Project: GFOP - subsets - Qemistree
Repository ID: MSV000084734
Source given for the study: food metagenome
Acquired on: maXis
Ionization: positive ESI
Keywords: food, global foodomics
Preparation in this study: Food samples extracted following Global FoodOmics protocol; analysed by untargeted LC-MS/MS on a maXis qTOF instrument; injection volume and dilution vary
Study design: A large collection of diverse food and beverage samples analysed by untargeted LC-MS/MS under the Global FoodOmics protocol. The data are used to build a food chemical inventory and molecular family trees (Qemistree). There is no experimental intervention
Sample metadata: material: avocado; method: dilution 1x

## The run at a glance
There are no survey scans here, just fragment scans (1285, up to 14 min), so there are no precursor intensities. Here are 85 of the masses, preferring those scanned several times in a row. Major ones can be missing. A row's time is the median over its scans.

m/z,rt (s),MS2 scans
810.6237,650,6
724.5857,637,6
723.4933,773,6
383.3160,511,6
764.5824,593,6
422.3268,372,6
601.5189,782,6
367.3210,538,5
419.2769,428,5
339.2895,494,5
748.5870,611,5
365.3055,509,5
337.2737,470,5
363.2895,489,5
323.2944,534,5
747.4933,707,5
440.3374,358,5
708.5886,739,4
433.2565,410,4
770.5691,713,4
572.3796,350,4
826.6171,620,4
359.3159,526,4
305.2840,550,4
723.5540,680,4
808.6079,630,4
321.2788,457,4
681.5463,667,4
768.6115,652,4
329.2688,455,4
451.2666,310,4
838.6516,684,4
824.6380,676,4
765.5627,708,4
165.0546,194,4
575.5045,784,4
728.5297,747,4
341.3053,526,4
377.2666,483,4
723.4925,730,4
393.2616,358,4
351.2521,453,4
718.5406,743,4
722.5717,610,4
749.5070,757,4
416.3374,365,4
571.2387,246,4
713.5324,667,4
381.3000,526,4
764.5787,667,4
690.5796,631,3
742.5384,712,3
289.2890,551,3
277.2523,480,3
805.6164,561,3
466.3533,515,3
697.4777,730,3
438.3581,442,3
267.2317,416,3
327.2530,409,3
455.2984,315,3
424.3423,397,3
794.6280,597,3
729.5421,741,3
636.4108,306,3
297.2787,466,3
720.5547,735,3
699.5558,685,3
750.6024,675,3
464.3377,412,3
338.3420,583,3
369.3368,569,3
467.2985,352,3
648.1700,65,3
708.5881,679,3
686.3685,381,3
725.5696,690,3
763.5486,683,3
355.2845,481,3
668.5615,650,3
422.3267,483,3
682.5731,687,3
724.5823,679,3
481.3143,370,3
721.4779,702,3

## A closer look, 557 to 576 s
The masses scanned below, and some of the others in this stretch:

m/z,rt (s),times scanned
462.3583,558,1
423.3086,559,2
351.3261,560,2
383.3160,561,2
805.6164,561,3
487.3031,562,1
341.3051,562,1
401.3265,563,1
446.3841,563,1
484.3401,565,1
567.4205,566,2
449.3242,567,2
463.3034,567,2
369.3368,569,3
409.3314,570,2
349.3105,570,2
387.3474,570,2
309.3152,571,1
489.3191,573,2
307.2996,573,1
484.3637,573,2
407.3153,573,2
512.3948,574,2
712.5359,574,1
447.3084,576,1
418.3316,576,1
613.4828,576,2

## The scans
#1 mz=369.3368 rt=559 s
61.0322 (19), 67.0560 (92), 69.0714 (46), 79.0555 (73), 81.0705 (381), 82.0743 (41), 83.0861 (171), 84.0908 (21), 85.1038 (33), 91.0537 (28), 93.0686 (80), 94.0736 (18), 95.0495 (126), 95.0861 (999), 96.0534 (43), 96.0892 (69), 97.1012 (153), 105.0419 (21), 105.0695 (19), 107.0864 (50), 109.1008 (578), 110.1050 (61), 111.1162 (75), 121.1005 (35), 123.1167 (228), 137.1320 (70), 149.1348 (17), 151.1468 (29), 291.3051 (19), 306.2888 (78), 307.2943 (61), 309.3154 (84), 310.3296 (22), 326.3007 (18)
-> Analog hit: 2,4-dihydroxyheptadecyl acetate | CCCCCCCCCCCCCC(O)CC(O)COC(C)=O | [M+H-H2O]+ | delta +56.0626 | +C4H8. That gives C23H45O3+. Suggests C4H8 more (longer chain). Treat the relationship as a lead only.
Peak formulas, by exact mass:
- m/z 81.0705 C6H9+
- m/z 83.0861 C6H11+
- m/z 91.0537 C7H7+
- m/z 95.0861 C7H11+
- m/z 97.1012 C7H13+
- m/z 109.1008 C8H13+
- m/z 111.1162 C8H15+
- m/z 123.1167 C9H15+
- m/z 137.1320 C10H17+
- m/z 291.3051 C21H39+ (loss of C2H6O3)
- m/z 309.3154 C21H41O+ (loss of C2H4O2)

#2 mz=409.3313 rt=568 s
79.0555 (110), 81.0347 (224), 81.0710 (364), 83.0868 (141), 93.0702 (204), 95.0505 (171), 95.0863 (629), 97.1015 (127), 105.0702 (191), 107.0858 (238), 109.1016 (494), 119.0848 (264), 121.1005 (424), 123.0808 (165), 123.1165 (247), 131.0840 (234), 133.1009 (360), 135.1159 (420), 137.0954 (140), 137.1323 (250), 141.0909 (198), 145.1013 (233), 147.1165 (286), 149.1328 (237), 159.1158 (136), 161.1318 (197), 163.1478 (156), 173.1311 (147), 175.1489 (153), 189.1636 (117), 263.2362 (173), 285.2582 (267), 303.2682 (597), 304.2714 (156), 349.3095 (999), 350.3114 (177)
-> Ion formula C25H45O4+; adduct and structure open.
Peak formulas, by exact mass:
- m/z 81.0710 C6H9+
- m/z 93.0702 C7H9+
- m/z 95.0863 C7H11+
- m/z 97.1015 C7H13+
- m/z 105.0702 C8H9+
- m/z 107.0858 C8H11+
- m/z 109.1016 C8H13+
- m/z 119.0848 C9H11+
- m/z 123.0808 C8H11O+
- m/z 123.1165 C9H15+
- m/z 133.1009 C10H13+
- m/z 137.0954 C9H13O+
- m/z 137.1323 C10H17+
- m/z 141.0909 C8H13O2+
- m/z 145.1013 C11H13+
- m/z 147.1165 C11H15+
- m/z 149.1328 C11H17+
- m/z 161.1318 C12H17+
- m/z 163.1478 C12H19+
- m/z 175.1489 C13H19+
- m/z 189.1636 C14H21+
- m/z 263.2362 C18H31O+
- m/z 303.2682 C21H35O+
- m/z 349.3095 C23H41O2+ (loss of C2H4O2)

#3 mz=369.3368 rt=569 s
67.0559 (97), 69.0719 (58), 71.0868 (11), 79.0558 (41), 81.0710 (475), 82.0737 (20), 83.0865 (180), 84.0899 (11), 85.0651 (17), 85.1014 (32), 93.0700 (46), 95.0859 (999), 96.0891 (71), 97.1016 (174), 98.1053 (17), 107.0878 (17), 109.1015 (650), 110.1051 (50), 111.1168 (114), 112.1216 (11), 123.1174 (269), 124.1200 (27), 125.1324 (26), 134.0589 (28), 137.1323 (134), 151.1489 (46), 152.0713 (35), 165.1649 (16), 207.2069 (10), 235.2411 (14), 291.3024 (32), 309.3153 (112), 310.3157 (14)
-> Ion formula C23H45O3+; adduct and structure open.
Peak formulas, by exact mass:
- m/z 83.0865 C6H11+
- m/z 93.0700 C7H9+
- m/z 95.0859 C7H11+
- m/z 97.1016 C7H13+
- m/z 109.1015 C8H13+
- m/z 111.1168 C8H15+
- m/z 123.1174 C9H15+
- m/z 137.1323 C10H17+
- m/z 151.1489 C11H19+
- m/z 309.3153 C21H41O+ (loss of C2H4O2)

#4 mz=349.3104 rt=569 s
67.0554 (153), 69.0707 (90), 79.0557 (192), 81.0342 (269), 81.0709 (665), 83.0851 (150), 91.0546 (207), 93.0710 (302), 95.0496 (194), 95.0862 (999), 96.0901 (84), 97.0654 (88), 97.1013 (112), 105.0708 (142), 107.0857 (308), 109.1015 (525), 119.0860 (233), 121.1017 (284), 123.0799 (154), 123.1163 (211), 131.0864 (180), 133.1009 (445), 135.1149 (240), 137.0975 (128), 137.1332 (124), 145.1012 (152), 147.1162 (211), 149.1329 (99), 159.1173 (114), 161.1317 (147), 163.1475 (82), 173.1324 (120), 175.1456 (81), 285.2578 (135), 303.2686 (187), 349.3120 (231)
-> A weak lead: FA 21:3 ethyl ester, C23H40O2, [M+H]+.
Peak formulas, by exact mass:
- m/z 69.0707 C5H9+
- m/z 81.0342 C5H5O+
- m/z 81.0709 C6H9+
- m/z 83.0851 C6H11+
- m/z 91.0546 C7H7+
- m/z 93.0710 C7H9+
- m/z 95.0496 C6H7O+
- m/z 95.0862 C7H11+
- m/z 97.0654 C6H9O+
- m/z 97.1013 C7H13+
- m/z 105.0708 C8H9+
- m/z 107.0857 C8H11+
- m/z 109.1015 C8H13+
- m/z 119.0860 C9H11+
- m/z 123.0799 C8H11O+
- m/z 123.1163 C9H15+
- m/z 131.0864 C10H11+
- m/z 133.1009 C10H13+
- m/z 137.1332 C10H17+
- m/z 145.1012 C11H13+
- m/z 147.1162 C11H15+
- m/z 149.1329 C11H17+
- m/z 159.1173 C12H15+
- m/z 161.1317 C12H17+
- m/z 163.1475 C12H19+
- m/z 173.1324 C13H17+
- m/z 285.2578 C21H33+
- m/z 303.2686 C21H35O+ (loss of C2H6O)
- m/z 349.3120 C23H41O2+ precursor

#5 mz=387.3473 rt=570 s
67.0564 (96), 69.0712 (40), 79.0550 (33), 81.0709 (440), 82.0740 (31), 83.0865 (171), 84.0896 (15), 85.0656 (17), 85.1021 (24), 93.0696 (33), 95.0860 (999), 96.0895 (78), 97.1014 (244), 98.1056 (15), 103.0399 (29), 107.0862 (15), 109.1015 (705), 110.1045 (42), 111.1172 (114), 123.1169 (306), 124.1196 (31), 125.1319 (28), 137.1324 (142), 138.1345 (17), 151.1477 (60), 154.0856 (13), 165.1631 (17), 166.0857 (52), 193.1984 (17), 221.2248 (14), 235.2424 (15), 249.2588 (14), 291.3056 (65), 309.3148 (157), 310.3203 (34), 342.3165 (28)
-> Ion C23H47O4+, likely [M+H]+ of C23H46O4; structure open. Likely class: Fatty Acyls.
Peak formulas, by exact mass:
- m/z 81.0709 C6H9+
- m/z 83.0865 C6H11+
- m/z 95.0860 C7H11+
- m/z 97.1014 C7H13+
- m/z 109.1015 C8H13+
- m/z 111.1172 C8H15+
- m/z 123.1169 C9H15+
- m/z 137.1324 C10H17+
- m/z 151.1477 C11H19+
- m/z 291.3056 C21H39+
- m/z 309.3148 C21H41O+ (loss of C2H6O3)
Chance of each structure for C23H46O4 [M+H]+:
- CCCCCCCCCCCCCCCCCC(O)CC(O)COC(C)=O (in silico) 0.19
- not listed 0.81

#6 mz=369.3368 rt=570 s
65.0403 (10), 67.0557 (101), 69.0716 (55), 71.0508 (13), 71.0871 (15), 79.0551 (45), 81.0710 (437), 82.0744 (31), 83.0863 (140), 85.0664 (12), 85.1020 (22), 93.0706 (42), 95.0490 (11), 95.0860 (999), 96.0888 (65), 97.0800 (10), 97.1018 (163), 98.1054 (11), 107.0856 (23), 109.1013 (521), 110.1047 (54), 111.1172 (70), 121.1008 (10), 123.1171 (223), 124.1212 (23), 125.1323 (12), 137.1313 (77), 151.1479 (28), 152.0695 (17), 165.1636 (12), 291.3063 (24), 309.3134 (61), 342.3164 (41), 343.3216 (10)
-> Elutes with scan 5, and together they fit one molecule, C23H46O4, as [M+H]+ there and [M+H-H2O]+ here. The ion is then C23H45O3+.
Peak formulas, by exact mass:
- m/z 79.0551 C6H7+
- m/z 83.0863 C6H11+
- m/z 93.0706 C7H9+
- m/z 95.0860 C7H11+
- m/z 97.1018 C7H13+
- m/z 109.1013 C8H13+
- m/z 111.1172 C8H15+
- m/z 123.1171 C9H15+

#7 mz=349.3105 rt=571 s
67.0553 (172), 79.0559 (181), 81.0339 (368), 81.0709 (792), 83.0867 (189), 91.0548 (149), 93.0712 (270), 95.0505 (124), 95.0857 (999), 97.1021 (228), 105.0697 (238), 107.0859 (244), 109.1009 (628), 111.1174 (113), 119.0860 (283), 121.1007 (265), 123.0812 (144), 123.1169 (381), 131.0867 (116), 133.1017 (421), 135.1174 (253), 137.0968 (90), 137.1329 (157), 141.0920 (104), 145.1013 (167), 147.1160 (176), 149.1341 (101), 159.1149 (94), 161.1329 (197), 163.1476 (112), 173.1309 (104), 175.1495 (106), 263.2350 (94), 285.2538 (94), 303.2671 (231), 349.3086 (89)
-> Ion formula C23H41O2+; adduct and structure open.
Peak formulas, by exact mass:
- m/z 81.0339 C5H5O+
- m/z 81.0709 C6H9+
- m/z 91.0548 C7H7+
- m/z 95.0857 C7H11+
- m/z 97.1021 C7H13+
- m/z 105.0697 C8H9+
- m/z 107.0859 C8H11+
- m/z 109.1009 C8H13+
- m/z 111.1174 C8H15+
- m/z 119.0860 C9H11+
- m/z 123.0812 C8H11O+
- m/z 123.1169 C9H15+
- m/z 131.0867 C10H11+
- m/z 133.1017 C10H13+
- m/z 137.0968 C9H13O+
- m/z 137.1329 C10H17+
- m/z 141.0920 C8H13O2+
- m/z 145.1013 C11H13+
- m/z 147.1160 C11H15+
- m/z 161.1329 C12H17+
- m/z 163.1476 C12H19+
- m/z 349.3086 C23H41O2+ precursor

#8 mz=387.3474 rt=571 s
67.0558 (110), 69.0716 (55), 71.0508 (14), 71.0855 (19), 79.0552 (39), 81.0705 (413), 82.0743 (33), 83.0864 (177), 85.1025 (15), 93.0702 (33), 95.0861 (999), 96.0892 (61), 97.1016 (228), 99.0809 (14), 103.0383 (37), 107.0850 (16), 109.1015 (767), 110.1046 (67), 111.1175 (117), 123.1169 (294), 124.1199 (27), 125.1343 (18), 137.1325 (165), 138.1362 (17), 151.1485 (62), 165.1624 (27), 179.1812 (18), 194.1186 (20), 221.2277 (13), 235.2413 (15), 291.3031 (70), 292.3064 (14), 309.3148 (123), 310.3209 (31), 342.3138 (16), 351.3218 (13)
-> Ion C23H47O4+, likely [M+H]+ of C23H46O4; structure open. Likely class: Fatty Acyls.
Peak formulas, by exact mass:
- m/z 81.0705 C6H9+
- m/z 83.0864 C6H11+
- m/z 95.0861 C7H11+
- m/z 97.1016 C7H13+
- m/z 109.1015 C8H13+
- m/z 111.1175 C8H15+
- m/z 123.1169 C9H15+
- m/z 137.1325 C10H17+
- m/z 151.1485 C11H19+
- m/z 309.3148 C21H41O+ (loss of C2H6O3)
Chance of each structure for C23H46O4 [M+H]+:
- CCCCCCCCCCCCCCCCCC(O)CC(O)COC(C)=O (in silico) 0.19
- not listed 0.81

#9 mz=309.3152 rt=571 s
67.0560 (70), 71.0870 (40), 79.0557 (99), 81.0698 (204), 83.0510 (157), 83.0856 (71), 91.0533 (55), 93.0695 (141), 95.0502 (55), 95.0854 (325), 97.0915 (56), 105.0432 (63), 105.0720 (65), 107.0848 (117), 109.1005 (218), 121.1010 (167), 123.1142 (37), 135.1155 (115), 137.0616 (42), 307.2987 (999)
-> Tentative composition C21H41O+.

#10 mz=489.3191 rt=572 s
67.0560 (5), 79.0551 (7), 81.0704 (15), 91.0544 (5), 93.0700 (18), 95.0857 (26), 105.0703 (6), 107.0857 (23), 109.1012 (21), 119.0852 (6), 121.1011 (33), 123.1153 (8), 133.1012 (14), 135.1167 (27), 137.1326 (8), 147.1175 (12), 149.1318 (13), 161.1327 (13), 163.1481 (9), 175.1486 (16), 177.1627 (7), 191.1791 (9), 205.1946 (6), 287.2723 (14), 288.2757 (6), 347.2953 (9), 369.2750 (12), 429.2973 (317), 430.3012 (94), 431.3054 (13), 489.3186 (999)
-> Ion C27H46NaO6+, likely [M+Na]+ of C27H46O6; structure open. Likely class: Prenol lipids.
Peak formulas, by exact mass:
- m/z 81.0704 C6H9+
- m/z 93.0700 C7H9+
- m/z 95.0857 C7H11+
- m/z 107.0857 C8H11+
- m/z 109.1012 C8H13+
- m/z 133.1012 C10H13+
- m/z 149.1318 C11H17+
- m/z 175.1486 C13H19+
- m/z 429.2973 C25H42NaO4+ (loss of C2H4O2)
- m/z 489.3186 C27H46NaO6+ precursor
Chance of each structure for C27H46O6 [M+Na]+:
- CC(=O)OCCC(CCCC1(C)C(C)CCC2(C)C(COC(C)=O)CCCC12)COC(C)=O (in silico) 0.11
- CC(=O)OCCC(C)CCC1(C)C(C)C(OC(C)=O)C(OC(C)=O)C2C(C)(C)CCCC21C (in silico) 0.05
- not listed 0.84

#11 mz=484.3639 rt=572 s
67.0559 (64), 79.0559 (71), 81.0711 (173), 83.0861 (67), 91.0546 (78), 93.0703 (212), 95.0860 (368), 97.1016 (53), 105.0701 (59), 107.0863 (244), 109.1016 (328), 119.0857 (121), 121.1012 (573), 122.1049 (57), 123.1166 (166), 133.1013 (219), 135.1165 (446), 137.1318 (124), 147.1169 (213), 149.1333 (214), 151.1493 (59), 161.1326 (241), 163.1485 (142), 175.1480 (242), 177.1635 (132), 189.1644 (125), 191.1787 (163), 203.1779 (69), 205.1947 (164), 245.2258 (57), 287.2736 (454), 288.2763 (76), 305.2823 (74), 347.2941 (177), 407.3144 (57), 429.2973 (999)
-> Comes out with scan 10, and together they fit one molecule, C27H46O6, as [M+Na]+ there and [M+NH4]+ here. So this ion is probably C27H50NO6+.
Peak formulas, by exact mass:
- m/z 83.0861 C6H11+
- m/z 91.0546 C7H7+
- m/z 93.0703 C7H9+
- m/z 95.0860 C7H11+
- m/z 97.1016 C7H13+
- m/z 105.0701 C8H9+
- m/z 107.0863 C8H11+
- m/z 109.1016 C8H13+
- m/z 119.0857 C9H11+
- m/z 123.1166 C9H15+
- m/z 133.1013 C10H13+
- m/z 137.1318 C10H17+
- m/z 147.1169 C11H15+
- m/z 149.1333 C11H17+
- m/z 151.1493 C11H19+
- m/z 161.1326 C12H17+
- m/z 163.1485 C12H19+
- m/z 175.1480 C13H19+
- m/z 177.1635 C13H21+
- m/z 189.1644 C14H21+
- m/z 205.1947 C15H25+
- m/z 245.2258 C18H29+
- m/z 287.2736 C21H35+
- m/z 347.2941 C23H39O2+
Chance of each structure for C27H46O6 [M+NH4]+:
- CCCCCC=CCC=CCCCCCCCC(CC(COC(C)=O)OC(C)=O)OC(C)=O (in silico) 0.06
- CC(=O)OCCC(CCCC1(C)C(C)CCC2(C)C(COC(C)=O)CCCC12)COC(C)=O (in silico) 0.03
- not listed 0.91

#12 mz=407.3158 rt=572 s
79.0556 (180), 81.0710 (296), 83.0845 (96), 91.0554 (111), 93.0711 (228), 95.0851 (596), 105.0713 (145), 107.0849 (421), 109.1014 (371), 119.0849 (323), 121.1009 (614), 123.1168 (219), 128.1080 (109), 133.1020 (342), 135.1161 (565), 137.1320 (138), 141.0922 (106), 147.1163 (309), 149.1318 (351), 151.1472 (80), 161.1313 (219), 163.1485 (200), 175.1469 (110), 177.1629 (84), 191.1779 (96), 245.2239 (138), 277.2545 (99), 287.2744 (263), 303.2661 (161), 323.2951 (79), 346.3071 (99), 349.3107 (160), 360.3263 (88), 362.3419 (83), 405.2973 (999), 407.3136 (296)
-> Ion formula C25H43O4+; adduct and structure open.
Peak formulas, by exact mass:
- m/z 81.0710 C6H9+
- m/z 95.0851 C7H11+
- m/z 107.0849 C8H11+
- m/z 109.1014 C8H13+
- m/z 119.0849 C9H11+
- m/z 123.1168 C9H15+
- m/z 133.1020 C10H13+
- m/z 137.1320 C10H17+
- m/z 141.0922 C8H13O2+
- m/z 147.1163 C11H15+
- m/z 149.1318 C11H17+
- m/z 163.1485 C12H19+
- m/z 287.2744 C21H35+
- m/z 323.2951 C21H39O2+ (loss of C4H4O2)
- m/z 349.3107 C23H41O2+ (loss of C2H2O2)
- m/z 407.3136 C25H43O4+ precursor

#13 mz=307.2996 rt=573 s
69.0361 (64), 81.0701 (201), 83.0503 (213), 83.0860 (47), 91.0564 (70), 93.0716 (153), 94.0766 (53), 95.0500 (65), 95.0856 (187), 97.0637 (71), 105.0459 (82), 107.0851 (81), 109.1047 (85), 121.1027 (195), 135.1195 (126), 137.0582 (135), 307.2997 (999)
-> Ion formula C21H39O+; adduct and structure open. Another ion of the same compound would help confirm this.

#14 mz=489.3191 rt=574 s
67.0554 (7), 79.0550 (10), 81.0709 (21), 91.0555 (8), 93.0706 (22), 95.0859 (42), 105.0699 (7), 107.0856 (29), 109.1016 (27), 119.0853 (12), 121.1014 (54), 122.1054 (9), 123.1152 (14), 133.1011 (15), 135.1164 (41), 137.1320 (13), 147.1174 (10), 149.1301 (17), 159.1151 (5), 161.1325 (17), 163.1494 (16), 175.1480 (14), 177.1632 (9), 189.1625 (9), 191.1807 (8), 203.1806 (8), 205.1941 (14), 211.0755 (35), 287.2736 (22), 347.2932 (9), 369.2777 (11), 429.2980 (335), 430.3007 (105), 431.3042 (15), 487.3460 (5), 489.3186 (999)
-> Ion C27H46NaO6+, likely [M+Na]+ of C27H46O6; structure open. Likely class: Prenol lipids.
Peak formulas, by exact mass:
- m/z 81.0709 C6H9+
- m/z 93.0706 C7H9+
- m/z 95.0859 C7H11+
- m/z 107.0856 C8H11+
- m/z 109.1016 C8H13+
- m/z 133.1011 C10H13+
- m/z 161.1325 C12H17+
- m/z 175.1480 C13H19+
- m/z 211.0755 C14H11O2+
- m/z 287.2736 C21H35+
- m/z 429.2980 C25H42NaO4+ (loss of C2H4O2)
- m/z 489.3186 C27H46NaO6+ precursor
Chance of each structure for C27H46O6 [M+Na]+:
- CC(=O)OCCC(CCCC1(C)C(C)CCC2(C)C(COC(C)=O)CCCC12)COC(C)=O (in silico) 0.11
- CC(=O)OCCC(C)CCC1(C)C(C)C(OC(C)=O)C(OC(C)=O)C2C(C)(C)CCCC21C (in silico) 0.05
- not listed 0.84

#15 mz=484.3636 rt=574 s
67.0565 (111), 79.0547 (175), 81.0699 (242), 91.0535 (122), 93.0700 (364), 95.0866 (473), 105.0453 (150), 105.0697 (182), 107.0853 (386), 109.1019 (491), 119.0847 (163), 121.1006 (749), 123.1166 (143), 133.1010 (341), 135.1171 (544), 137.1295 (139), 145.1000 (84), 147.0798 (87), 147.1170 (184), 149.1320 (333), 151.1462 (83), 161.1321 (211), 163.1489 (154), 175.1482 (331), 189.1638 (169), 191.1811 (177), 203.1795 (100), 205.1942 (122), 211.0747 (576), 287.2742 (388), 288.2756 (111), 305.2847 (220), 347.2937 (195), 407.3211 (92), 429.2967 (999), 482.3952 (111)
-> Elutes with scan 10, and the two masses fit one molecule, C27H46O6, as [M+Na]+ there and [M+NH4]+ here. That would make the ion C27H50NO6+.
Peak formulas, by exact mass:
- m/z 79.0547 C6H7+
- m/z 81.0699 C6H9+
- m/z 91.0535 C7H7+
- m/z 93.0700 C7H9+
- m/z 95.0866 C7H11+
- m/z 105.0697 C8H9+
- m/z 107.0853 C8H11+
- m/z 109.1019 C8H13+
- m/z 119.0847 C9H11+
- m/z 123.1166 C9H15+
- m/z 133.1010 C10H13+
- m/z 147.0798 C10H11O+
- m/z 147.1170 C11H15+
- m/z 149.1320 C11H17+
- m/z 161.1321 C12H17+
- m/z 163.1489 C12H19+
- m/z 175.1482 C13H19+
- m/z 189.1638 C14H21+
- m/z 203.1795 C15H23+
- m/z 211.0747 C14H11O2+
- m/z 287.2742 C21H35+
- m/z 305.2847 C21H37O+
- m/z 347.2937 C23H39O2+
Chance of each structure for C27H46O6 [M+NH4]+:
- CCCCCC=CCC=CCCCCCCCC(CC(COC(C)=O)OC(C)=O)OC(C)=O (in silico) 0.06
- CC(=O)OCCC(CCCC1(C)C(C)CCC2(C)C(COC(C)=O)CCCC12)COC(C)=O (in silico) 0.03
- not listed 0.91

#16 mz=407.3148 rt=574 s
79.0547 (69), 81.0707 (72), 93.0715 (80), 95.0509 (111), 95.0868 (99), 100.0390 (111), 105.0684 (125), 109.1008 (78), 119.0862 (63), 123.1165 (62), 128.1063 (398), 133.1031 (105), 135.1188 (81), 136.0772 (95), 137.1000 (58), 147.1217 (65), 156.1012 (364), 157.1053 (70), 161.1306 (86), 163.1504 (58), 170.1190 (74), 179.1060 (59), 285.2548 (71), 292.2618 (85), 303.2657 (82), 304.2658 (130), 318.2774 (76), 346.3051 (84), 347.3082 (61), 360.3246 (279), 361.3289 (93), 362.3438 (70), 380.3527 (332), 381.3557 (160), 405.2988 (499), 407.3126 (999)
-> Fragments with one fitting formula: 123.1165 C9H15+, 119.0862 C9H11+, 109.1008 C8H13+, 100.0390 C4H6NO2+, 79.0547 C6H7+. Formula: undetermined. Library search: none.

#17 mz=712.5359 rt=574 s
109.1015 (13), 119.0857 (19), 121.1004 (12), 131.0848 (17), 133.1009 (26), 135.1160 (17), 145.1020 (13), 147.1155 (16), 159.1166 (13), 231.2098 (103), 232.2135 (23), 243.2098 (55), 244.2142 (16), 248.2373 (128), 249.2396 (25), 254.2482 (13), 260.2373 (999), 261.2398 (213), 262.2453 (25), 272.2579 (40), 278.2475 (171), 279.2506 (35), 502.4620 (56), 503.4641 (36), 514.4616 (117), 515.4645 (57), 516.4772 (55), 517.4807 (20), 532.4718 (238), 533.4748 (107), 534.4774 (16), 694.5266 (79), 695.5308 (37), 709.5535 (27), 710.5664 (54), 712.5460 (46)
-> A weak lead: HexCer 34:3;O3, C40H73NO9, [M+H]+.
Peak formulas, by exact mass:
- m/z 248.2373 C17H30N+
- m/z 260.2373 C18H30N+
- m/z 278.2475 C18H32NO+
- m/z 502.4620 C33H60NO2+
- m/z 514.4616 C34H60NO2+
- m/z 516.4772 C34H62NO2+
- m/z 532.4718 C34H62NO3+
- m/z 694.5266 C40H72NO8+ (loss of H2O)

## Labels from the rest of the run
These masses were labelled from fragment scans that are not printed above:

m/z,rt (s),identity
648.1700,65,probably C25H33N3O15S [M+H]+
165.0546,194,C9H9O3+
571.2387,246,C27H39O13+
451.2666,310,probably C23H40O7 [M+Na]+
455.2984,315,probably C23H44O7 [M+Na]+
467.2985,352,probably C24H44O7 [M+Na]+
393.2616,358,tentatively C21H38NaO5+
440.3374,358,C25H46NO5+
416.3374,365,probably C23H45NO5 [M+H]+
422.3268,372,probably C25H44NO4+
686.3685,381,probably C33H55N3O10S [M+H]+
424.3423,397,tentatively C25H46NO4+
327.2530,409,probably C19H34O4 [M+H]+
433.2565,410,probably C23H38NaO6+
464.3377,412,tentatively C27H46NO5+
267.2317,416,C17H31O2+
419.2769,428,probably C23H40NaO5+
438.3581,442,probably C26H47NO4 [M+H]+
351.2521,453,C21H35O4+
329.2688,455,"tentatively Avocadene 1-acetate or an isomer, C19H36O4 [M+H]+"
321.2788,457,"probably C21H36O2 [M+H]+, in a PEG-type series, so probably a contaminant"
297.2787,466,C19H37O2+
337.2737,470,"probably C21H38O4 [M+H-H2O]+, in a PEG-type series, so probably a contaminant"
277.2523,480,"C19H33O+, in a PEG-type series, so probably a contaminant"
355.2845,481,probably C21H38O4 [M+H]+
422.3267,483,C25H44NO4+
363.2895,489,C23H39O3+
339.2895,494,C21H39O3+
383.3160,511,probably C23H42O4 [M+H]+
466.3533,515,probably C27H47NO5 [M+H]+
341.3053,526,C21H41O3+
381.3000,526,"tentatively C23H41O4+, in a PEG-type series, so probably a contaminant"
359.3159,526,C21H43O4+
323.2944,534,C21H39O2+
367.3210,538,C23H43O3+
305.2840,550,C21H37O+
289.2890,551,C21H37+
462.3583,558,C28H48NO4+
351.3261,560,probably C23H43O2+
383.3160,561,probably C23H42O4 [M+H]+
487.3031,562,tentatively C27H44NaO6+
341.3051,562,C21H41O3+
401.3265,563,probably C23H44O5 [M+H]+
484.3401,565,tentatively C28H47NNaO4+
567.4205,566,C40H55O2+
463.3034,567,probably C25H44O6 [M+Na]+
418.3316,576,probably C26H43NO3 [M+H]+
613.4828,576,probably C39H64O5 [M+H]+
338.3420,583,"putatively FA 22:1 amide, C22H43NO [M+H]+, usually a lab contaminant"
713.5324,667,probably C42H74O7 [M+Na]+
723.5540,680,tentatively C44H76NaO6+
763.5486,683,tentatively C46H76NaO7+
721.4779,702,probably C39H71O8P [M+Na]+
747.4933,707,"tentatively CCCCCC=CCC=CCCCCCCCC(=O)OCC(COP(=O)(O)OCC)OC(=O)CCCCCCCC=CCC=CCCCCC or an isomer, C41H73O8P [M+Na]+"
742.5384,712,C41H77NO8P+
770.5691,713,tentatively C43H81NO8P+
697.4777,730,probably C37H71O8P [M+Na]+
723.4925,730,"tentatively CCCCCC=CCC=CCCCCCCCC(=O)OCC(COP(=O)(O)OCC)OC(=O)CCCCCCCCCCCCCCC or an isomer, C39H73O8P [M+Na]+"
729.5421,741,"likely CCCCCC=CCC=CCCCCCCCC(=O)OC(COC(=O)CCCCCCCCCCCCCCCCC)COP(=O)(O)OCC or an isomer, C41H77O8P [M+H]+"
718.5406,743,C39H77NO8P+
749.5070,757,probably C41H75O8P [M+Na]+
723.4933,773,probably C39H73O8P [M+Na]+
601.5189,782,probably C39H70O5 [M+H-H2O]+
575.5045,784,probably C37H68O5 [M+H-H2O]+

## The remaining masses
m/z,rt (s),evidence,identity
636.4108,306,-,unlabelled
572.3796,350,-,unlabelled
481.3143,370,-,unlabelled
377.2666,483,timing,probably [M+Na]+ of the molecule that gives 355.2845 (C21H38O4)
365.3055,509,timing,probably [M+H-H2O]+ of the molecule that gives 383.3160 (C23H42O4)
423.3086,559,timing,probably [M+Na]+ of the molecule that gives 401.3265 (C23H44O5)
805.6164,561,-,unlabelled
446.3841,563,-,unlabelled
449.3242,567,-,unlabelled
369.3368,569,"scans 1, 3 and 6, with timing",probably [M+H-H2O]+ of the molecule that gives 387.3474 (C23H46O4)
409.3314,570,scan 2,"C25H45O4+, in a PEG-type series, so probably a contaminant"
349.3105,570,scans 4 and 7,"tentatively FA 21:3 ethyl ester, C23H40O2 [M+H]+"
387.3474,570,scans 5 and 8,probably C23H46O4 [M+H]+
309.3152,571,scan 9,tentatively C21H41O+
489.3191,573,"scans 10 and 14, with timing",probably [M+Na]+ of the molecule that gives 484.3637 (C27H46O6)
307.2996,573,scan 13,probably C21H39O+
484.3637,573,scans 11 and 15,probably C27H46O6 [M+NH4]+
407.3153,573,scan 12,C25H43O4+
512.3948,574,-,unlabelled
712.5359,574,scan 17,"tentatively HexCer 34:3;O3, C40H73NO9 [M+H]+"
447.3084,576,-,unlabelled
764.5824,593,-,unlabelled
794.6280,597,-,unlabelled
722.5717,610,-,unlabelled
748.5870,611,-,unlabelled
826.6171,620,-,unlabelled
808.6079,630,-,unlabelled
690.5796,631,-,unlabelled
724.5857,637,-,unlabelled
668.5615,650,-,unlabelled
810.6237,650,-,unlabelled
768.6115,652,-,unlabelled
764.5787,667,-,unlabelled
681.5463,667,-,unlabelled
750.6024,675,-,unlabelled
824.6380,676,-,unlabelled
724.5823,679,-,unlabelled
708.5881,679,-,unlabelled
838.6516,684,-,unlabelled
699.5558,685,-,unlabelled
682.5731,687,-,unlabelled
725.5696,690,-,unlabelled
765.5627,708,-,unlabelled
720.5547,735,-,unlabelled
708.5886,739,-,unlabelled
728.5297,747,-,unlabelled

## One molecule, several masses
- At 481 s, 2 masses probably come from one molecule, C21H38O4: 355.2845 [M+H]+ and 377.2666 [M+Na]+.
- At 511 s, 2 masses probably come from one molecule, C23H42O4: 383.3160 [M+H]+ and 365.3055 [M+H-H2O]+.
- At 563 s, 2 masses probably come from one molecule, C23H44O5: 401.3265 [M+H]+ and 423.3086 [M+Na]+.
- At 570 s, 2 masses probably come from one molecule, C23H46O4: 387.3474 [M+H]+ and 369.3368 [M+H-H2O]+.
- At 573 s, 2 masses probably come from one molecule, C27H46O6: 484.3637 [M+NH4]+ and 489.3191 [M+Na]+.